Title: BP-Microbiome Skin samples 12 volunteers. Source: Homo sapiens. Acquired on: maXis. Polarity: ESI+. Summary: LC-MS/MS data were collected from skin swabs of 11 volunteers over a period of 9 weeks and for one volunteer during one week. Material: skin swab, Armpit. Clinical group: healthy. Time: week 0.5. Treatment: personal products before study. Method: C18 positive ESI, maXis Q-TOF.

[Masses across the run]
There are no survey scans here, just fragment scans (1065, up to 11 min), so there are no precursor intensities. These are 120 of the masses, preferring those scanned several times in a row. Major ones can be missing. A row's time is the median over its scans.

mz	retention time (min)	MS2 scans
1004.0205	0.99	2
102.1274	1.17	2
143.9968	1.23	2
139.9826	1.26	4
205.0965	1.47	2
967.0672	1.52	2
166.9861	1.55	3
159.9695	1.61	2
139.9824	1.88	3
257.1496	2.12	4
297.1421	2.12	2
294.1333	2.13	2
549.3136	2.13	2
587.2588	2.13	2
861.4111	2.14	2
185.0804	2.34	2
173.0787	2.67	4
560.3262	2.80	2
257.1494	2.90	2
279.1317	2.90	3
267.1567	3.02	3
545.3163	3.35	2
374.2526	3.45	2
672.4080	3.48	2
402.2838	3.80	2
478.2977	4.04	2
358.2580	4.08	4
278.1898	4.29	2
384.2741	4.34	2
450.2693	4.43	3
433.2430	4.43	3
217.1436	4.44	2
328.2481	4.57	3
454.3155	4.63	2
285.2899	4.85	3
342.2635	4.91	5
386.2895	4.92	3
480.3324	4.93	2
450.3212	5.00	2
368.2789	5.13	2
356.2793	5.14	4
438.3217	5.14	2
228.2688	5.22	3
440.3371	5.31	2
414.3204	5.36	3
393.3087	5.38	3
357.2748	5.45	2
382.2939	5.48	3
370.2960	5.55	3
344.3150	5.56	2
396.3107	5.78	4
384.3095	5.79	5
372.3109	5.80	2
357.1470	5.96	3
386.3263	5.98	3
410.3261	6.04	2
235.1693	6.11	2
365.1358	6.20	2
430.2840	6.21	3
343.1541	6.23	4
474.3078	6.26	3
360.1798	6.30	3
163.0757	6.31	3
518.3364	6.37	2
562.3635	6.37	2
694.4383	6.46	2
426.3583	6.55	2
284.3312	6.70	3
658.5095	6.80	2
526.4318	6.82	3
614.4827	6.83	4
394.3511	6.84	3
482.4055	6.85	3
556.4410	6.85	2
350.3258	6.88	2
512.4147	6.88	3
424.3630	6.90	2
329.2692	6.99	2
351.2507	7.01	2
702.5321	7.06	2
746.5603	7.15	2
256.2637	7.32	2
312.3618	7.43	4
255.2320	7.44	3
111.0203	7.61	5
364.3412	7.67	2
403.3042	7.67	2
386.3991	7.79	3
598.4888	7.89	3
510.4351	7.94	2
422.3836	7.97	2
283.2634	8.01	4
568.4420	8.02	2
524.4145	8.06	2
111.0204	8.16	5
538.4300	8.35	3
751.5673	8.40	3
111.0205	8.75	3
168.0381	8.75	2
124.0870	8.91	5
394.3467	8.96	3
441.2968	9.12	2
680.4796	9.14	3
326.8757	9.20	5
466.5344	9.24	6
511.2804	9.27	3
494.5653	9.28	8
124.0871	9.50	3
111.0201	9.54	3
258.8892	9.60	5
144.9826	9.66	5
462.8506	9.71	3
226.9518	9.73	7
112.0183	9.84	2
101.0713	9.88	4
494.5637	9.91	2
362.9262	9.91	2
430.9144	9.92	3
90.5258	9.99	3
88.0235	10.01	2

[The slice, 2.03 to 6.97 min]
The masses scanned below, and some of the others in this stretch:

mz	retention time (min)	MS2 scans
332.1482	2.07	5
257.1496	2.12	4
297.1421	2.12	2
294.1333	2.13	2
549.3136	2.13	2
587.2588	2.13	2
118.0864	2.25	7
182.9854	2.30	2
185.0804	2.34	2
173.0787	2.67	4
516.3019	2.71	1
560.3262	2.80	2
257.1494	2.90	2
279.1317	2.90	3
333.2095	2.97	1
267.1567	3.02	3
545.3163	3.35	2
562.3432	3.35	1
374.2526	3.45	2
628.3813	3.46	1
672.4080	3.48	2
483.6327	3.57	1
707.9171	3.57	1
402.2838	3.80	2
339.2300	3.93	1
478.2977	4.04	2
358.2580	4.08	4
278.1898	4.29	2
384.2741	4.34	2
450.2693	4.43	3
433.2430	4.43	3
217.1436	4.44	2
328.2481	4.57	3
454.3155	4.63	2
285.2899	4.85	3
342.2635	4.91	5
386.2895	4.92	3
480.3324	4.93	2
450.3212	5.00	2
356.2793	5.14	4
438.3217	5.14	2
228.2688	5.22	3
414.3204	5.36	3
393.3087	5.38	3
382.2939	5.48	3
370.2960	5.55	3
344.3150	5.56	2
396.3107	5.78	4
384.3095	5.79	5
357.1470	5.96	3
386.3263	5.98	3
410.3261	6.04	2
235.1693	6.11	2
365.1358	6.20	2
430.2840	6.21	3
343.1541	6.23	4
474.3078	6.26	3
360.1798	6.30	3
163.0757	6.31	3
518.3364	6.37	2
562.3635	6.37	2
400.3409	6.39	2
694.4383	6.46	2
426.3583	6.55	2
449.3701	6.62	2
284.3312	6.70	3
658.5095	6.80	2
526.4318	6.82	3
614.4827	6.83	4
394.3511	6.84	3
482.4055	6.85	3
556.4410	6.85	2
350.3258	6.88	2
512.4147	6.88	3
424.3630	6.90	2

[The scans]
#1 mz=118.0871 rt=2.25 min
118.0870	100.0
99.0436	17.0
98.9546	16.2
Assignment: Best ion formula, uncertain: C5H12NO2+. This scan alone may not settle the call.

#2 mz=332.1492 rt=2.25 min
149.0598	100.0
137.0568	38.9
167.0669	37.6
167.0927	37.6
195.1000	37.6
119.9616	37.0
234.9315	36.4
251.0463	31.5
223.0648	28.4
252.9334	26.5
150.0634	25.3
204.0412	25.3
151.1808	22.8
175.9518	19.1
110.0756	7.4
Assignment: Best ion formula, uncertain: C18H22NO5+. Some main peaks are unassigned, so the spectrum may be mixed.

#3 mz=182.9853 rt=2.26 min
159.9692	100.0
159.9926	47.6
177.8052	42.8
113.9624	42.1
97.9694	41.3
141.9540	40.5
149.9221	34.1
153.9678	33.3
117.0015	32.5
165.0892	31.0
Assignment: Likely inorganic or metal-containing ion. This scan alone may not settle the call. (p = 0.78)

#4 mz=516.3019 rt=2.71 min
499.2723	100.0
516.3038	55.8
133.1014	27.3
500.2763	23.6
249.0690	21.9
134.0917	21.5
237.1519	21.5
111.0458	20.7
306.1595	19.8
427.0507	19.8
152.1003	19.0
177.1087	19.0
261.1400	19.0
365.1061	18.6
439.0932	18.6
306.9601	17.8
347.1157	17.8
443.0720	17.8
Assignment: Best ion formula, uncertain: C22H46NO12+. This scan alone may not settle the call.

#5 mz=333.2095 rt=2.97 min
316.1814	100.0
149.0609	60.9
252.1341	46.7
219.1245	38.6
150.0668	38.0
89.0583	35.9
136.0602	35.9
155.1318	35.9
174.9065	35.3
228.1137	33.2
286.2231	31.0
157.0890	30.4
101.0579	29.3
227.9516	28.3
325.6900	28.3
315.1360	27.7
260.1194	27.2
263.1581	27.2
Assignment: Mass differences fit NH3 to 316.1814. Small ions: 89.0583 C4H9O2+. Commonly read as 89.0583 (polyethylene glycol unit), though other structures fit.

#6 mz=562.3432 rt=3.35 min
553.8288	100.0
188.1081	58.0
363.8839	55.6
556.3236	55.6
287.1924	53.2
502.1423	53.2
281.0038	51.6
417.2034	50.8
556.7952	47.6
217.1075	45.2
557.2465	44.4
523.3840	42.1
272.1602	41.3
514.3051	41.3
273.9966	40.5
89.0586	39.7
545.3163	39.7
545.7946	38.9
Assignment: Mass differences fit NH3 to 545.3163. Small ions: 89.0586 C4H9O2+. Commonly read as 89.0586 (polyethylene glycol unit), though other structures fit.

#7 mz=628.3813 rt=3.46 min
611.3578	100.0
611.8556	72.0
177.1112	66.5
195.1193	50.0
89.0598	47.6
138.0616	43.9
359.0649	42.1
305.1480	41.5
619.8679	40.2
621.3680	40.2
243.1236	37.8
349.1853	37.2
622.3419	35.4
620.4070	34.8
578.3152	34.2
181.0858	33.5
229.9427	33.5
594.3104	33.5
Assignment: Mass differences fit NH3 to 611.3578. Small ions: 89.0598 C4H9O2+. Commonly read as 89.0598 (polyethylene glycol unit), though other structures fit.

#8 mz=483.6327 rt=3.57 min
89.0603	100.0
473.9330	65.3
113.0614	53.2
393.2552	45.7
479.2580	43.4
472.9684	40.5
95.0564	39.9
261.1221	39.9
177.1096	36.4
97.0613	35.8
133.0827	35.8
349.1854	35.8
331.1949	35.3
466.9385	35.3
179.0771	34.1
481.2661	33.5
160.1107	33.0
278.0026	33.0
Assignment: Small ions: 89.0603 C4H9O2+. Commonly read as 89.0603 (polyethylene glycol unit), though other structures fit.

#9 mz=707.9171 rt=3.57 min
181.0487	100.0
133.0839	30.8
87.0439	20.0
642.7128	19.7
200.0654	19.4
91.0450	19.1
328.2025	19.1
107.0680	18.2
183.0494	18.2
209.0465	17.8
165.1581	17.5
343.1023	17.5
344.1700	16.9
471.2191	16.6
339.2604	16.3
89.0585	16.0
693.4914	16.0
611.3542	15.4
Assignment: Small ions: 89.0585 C4H9O2+, 87.0439 C4H7O2+. Commonly read as 89.0585 (polyethylene glycol unit), though other structures fit.

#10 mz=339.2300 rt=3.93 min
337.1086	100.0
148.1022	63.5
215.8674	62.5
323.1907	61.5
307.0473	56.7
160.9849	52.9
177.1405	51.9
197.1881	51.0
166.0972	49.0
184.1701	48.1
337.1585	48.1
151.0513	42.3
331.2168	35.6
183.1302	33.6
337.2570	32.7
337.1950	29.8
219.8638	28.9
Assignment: Best ion formula, uncertain: C21H32NaO2+. This ion alone may not settle the call. Some main peaks are unassigned, so the spectrum may be mixed.

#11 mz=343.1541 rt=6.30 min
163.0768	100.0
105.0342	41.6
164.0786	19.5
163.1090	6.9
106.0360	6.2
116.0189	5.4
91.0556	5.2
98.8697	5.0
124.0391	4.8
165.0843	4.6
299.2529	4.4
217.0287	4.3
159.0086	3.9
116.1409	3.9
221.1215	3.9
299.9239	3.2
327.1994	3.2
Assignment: Composition C20H23O5+; not identified further. This scan alone may not settle the call.

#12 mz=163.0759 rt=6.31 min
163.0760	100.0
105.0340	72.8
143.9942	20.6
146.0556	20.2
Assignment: C10H11O2+; most likely C10H10O2 as [M+H]+. No structure assigned. (p = 0.84).
Fragment ions: 105.0340 C7H5O+; 163.0760 precursor

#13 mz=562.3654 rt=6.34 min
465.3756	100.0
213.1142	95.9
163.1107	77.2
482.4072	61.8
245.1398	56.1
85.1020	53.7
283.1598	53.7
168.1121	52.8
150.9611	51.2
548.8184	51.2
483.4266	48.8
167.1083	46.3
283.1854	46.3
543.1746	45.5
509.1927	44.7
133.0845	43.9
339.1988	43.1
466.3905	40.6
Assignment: Mass differences fit SO3 to 482.4072. Small ions: 85.1020 C6H13+.

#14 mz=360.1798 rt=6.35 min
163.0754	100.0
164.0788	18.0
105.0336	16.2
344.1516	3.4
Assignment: [M+NH4]+ of C20H22O5; best candidate, uncertain: Di(propylene glycol) dibenzoate, CC(COCC(C)OC(=O)c1ccccc1)OC(=O)c1ccccc1. (p = 0.61). Class: Benzene and substituted derivatives.
Fragment ions: 105.0336 C7H5O+; 163.0754 C10H11O2+
Candidates for C20H22O5 [M+NH4]+, with the chance of each: Di(propylene glycol) dibenzoate, CC(COCC(C)OC(=O)c1ccccc1)OC(=O)c1ccccc1, p=61%; 2-(2-benzoyloxypropoxy)propyl benzoate, CC(COC(=O)c1ccccc1)OCC(C)OC(=O)c1ccccc1, p=14%; 2-(1-benzoyloxypropan-2-yloxy)propyl benzoate, CC(COC(=O)c1ccccc1)OC(C)COC(=O)c1ccccc1, p=6%; 3-(3-benzoyloxypropoxy)propyl benzoate, O=C(OCCCOCCCOC(=O)c1ccccc1)c1ccccc1, p=4%; not listed, p=15%

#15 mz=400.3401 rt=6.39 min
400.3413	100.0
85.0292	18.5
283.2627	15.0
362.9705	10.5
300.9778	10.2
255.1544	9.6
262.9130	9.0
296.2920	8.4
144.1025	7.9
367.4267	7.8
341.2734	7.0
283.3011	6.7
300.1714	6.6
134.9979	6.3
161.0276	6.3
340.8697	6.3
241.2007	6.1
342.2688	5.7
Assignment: Best ion formula, uncertain: C23H46NO4+. This scan alone may not settle the call.

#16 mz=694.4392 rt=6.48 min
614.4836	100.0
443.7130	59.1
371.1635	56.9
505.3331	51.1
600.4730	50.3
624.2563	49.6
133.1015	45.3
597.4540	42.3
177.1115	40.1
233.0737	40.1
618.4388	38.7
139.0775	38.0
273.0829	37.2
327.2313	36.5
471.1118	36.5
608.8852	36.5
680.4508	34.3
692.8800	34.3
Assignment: Mass differences fit SO3 to 614.4836. Small ions: 133.1015 C10H13+.

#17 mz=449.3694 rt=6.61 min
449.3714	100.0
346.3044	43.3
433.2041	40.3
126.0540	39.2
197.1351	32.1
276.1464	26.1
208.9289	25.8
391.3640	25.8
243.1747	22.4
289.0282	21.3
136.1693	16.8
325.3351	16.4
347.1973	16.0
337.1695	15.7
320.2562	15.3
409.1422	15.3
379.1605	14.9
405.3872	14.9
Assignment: Best ion formula, uncertain: C25H50N2NaO3+. This scan alone may not settle the call. Some main peaks are unassigned, so the spectrum may be mixed.

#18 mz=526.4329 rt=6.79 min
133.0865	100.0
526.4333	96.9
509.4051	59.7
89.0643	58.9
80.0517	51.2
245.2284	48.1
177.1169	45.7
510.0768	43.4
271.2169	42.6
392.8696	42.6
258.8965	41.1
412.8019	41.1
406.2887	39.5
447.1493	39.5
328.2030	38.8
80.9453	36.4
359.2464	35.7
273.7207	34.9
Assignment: Best ion formula, uncertain: C27H60NO8+. This scan alone may not settle the call. Some main peaks are unassigned, so the spectrum may be mixed.

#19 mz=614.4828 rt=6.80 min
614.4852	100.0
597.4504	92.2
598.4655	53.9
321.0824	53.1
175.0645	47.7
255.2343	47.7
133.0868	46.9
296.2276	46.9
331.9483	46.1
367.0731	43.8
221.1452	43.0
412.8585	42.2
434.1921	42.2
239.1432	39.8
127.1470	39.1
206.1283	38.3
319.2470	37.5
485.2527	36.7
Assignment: Composition C31H68NO10+; not identified further. This scan alone may not settle the call. Some main peaks are unassigned, so the spectrum may be mixed.

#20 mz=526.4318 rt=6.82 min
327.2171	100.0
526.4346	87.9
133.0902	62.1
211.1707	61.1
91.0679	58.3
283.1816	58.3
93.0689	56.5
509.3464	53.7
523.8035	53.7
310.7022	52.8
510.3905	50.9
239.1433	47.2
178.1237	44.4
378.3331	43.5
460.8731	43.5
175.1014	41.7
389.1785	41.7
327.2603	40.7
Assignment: Best ion formula, uncertain: C27H60NO8+. This scan alone may not settle the call. Some main peaks are unassigned, so the spectrum may be mixed.

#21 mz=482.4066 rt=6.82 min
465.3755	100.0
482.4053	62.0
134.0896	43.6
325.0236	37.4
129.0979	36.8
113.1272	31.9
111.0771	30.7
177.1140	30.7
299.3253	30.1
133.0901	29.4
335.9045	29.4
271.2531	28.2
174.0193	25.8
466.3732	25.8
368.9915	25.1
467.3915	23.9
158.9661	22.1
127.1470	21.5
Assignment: Composition C25H56NO7+; not identified further. This scan alone may not settle the call. Some main peaks are unassigned, so the spectrum may be mixed.

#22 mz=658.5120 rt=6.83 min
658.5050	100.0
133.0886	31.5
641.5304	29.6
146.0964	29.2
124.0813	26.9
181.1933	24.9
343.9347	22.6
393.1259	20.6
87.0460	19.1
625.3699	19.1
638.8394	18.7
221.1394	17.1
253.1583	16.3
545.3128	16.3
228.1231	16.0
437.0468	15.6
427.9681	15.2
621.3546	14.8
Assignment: Best ion formula, uncertain: C33H72NO11+. This scan alone may not settle the call.

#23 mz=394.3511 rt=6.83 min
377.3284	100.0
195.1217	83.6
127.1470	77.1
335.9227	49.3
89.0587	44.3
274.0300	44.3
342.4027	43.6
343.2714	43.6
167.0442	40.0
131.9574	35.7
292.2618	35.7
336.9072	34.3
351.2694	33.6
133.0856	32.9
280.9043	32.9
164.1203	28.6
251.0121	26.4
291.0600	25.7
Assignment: Composition C21H48NO5+; not identified further. This scan alone may not settle the call.

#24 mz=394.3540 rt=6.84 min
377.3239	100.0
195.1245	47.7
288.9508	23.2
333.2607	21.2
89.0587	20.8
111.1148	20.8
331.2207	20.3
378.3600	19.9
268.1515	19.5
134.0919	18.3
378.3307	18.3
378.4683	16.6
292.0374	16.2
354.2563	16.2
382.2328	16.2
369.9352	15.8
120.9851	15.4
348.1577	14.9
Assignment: Composition C21H48NO5+; not identified further. This scan alone may not settle the call. Some main peaks are unassigned, so the spectrum may be mixed.

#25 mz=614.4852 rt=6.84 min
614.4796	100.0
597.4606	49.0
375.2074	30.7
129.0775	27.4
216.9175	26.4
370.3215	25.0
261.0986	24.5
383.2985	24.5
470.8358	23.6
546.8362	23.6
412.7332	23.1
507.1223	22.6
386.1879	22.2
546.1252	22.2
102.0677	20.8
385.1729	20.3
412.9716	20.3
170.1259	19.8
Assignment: Composition C31H68NO10+; not identified further. This scan alone may not settle the call. Some main peaks are unassigned, so the spectrum may be mixed.

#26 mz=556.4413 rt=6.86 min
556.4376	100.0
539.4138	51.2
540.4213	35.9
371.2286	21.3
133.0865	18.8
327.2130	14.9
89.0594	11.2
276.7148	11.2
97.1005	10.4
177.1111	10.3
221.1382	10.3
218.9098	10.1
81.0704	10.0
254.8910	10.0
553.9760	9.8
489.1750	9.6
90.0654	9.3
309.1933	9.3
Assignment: C28H62NO9+; most likely C28H58O9 as [M+NH4]+. No structure assigned.

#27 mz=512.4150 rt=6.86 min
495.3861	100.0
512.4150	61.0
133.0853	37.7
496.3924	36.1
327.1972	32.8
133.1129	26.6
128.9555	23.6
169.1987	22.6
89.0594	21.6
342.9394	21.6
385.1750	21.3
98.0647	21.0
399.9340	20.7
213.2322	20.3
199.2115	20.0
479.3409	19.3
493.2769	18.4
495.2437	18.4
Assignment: Best ion formula, uncertain: C26H58NO8+. This scan alone may not settle the call. Some main peaks are unassigned, so the spectrum may be mixed.

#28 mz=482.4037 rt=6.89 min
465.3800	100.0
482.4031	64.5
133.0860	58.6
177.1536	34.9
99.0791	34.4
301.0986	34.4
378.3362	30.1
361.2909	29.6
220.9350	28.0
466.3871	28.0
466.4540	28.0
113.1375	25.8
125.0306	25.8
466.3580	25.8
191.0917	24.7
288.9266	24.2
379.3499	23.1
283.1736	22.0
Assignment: Best ion formula, uncertain: C25H56NO7+. This scan alone may not settle the call.

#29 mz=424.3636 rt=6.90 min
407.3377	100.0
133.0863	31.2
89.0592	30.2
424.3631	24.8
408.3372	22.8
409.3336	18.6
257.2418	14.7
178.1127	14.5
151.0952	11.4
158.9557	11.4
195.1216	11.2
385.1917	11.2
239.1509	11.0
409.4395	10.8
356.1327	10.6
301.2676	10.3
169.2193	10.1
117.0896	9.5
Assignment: [M+NH4]+ of C22H46O6; probably Laureth-5, CCCCCCCCCCCCOCCOCCOCCOCCOCCO or a near isomer. (p = 0.79).
Fragment ions: 117.0896 C6H13O2+; 151.0952 C6H15O4+; 195.1216 C8H19O5+; 239.1509 C10H23O6+; 407.3377 C22H47O6+; 424.3631 precursor

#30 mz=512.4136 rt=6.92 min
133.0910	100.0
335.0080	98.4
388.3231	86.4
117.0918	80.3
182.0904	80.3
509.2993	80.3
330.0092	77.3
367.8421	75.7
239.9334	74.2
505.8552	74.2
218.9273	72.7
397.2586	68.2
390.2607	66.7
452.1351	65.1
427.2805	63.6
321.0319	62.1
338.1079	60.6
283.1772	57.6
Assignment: Best ion formula, uncertain: C26H58NO8+. This scan alone may not settle the call. Some main peaks are unassigned, so the spectrum may be mixed.

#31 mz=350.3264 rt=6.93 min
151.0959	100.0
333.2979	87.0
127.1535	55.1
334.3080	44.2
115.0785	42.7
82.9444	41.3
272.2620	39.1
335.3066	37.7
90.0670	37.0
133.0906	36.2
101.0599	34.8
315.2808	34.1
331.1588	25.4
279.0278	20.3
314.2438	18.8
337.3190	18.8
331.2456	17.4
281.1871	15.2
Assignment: [M+NH4]+ of C19H40O4; a weak lead is 2-[2-(2-tridecoxyethoxy)ethoxy]ethanol, CCCCCCCCCCCCCOCCOCCOCCO or something close to it. Some main peaks are unassigned, so the spectrum may be mixed.

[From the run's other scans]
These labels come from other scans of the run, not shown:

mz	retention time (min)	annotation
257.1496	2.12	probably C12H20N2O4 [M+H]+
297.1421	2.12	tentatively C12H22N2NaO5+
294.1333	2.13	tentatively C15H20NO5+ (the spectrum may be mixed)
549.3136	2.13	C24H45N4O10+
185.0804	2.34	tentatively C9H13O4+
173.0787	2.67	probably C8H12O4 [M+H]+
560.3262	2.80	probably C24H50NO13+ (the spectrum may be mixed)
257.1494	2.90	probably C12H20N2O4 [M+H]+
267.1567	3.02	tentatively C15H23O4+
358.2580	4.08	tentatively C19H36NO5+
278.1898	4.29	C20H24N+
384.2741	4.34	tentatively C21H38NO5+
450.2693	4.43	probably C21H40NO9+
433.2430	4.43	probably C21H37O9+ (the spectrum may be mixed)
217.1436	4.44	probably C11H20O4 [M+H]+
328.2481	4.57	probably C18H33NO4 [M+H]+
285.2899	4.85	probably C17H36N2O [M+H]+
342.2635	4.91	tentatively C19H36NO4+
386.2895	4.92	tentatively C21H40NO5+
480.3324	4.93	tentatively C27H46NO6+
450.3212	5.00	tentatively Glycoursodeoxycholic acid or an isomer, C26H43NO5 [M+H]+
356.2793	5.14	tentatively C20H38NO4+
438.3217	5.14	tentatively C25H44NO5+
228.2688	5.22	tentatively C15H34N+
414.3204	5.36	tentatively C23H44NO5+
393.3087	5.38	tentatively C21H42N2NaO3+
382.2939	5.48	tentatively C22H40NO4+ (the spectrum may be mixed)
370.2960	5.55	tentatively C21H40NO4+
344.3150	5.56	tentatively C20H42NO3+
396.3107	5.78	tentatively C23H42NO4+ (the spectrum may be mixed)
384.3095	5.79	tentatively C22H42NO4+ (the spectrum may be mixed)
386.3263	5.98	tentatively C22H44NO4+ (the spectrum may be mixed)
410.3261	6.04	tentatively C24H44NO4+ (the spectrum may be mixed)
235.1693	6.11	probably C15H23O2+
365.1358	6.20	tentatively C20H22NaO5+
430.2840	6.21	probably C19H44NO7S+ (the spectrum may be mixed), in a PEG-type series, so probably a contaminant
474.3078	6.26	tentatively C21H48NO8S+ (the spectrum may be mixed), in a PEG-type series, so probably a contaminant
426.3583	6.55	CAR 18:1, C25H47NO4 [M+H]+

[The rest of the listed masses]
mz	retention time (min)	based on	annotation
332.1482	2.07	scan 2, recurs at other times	tentatively C18H22NO5+ (the spectrum may be mixed) (perhaps background, or a peak's tail)
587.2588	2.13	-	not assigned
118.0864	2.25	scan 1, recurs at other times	tentatively C5H12NO2+ (perhaps background, or a peak's tail)
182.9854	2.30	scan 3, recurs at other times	probably an inorganic or metal-containing ion (perhaps background, or a peak's tail)
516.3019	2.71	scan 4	tentatively C22H46NO12+
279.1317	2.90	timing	probably [M+Na]+ of the molecule that gives 257.1494 (C12H20N2O4)
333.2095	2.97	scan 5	not assigned
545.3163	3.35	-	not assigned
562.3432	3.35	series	probably a PEG-type polymer or detergent, in a series with steps of C2H4O
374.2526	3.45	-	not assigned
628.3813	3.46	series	probably a PEG-type polymer or detergent, in a series with steps of C2H4O
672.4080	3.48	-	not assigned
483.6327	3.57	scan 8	not assigned
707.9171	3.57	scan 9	not assigned
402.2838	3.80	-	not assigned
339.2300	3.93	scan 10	tentatively C21H32NaO2+ (the spectrum may be mixed)
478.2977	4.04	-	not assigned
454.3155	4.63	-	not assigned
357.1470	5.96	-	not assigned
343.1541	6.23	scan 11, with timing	probably [M+H]+ of the molecule that gives 360.1798 (tentatively Di(propylene glycol) dibenzoate), usually a lab contaminant
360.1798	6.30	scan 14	tentatively Di(propylene glycol) dibenzoate, C20H22O5 [M+NH4]+, usually a lab contaminant
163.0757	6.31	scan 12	probably C10H10O2 [M+H]+
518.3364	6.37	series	probably a PEG-type polymer or detergent, in a series with steps of C2H4O
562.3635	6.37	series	probably a PEG-type polymer or detergent, in a series with steps of C2H4O
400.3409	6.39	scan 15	tentatively C23H46NO4+
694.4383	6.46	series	probably a PEG-type polymer or detergent, in a series with steps of C2H4O
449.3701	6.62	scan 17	tentatively C25H50N2NaO3+ (the spectrum may be mixed)
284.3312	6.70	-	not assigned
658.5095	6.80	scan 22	tentatively C33H72NO11+, in a PEG-type series, so probably a contaminant
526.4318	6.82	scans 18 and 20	tentatively C27H60NO8+ (the spectrum may be mixed), in a PEG-type series, so probably a contaminant
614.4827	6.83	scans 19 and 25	probably C31H68NO10+ (the spectrum may be mixed), in a PEG-type series, so probably a contaminant
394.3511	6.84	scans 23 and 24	probably C21H48NO5+
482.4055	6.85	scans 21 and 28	probably C25H56NO7+ (the spectrum may be mixed), in a PEG-type series, so probably a contaminant
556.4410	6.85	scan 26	probably C28H58O9 [M+NH4]+
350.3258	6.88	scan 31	tentatively 2-[2-(2-tridecoxyethoxy)ethoxy]ethanol or an isomer, C19H40O4 [M+NH4]+ (the spectrum may be mixed), usually a lab contaminant
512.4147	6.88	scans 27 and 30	tentatively C26H58NO8+ (the spectrum may be mixed)
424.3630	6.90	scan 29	likely Laureth-5 or an isomer, C22H46O6 [M+NH4]+, usually a lab contaminant

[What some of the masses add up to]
- At 2.90 min, 2 masses probably come from one molecule, C12H20N2O4: 257.1494 [M+H]+ and 279.1317 [M+Na]+.
- At 6.30 min, 2 masses probably come from one molecule, tentatively Di(propylene glycol) dibenzoate (C20H22O5), usually a lab contaminant: 360.1798 [M+NH4]+ and 343.1541 [M+H]+.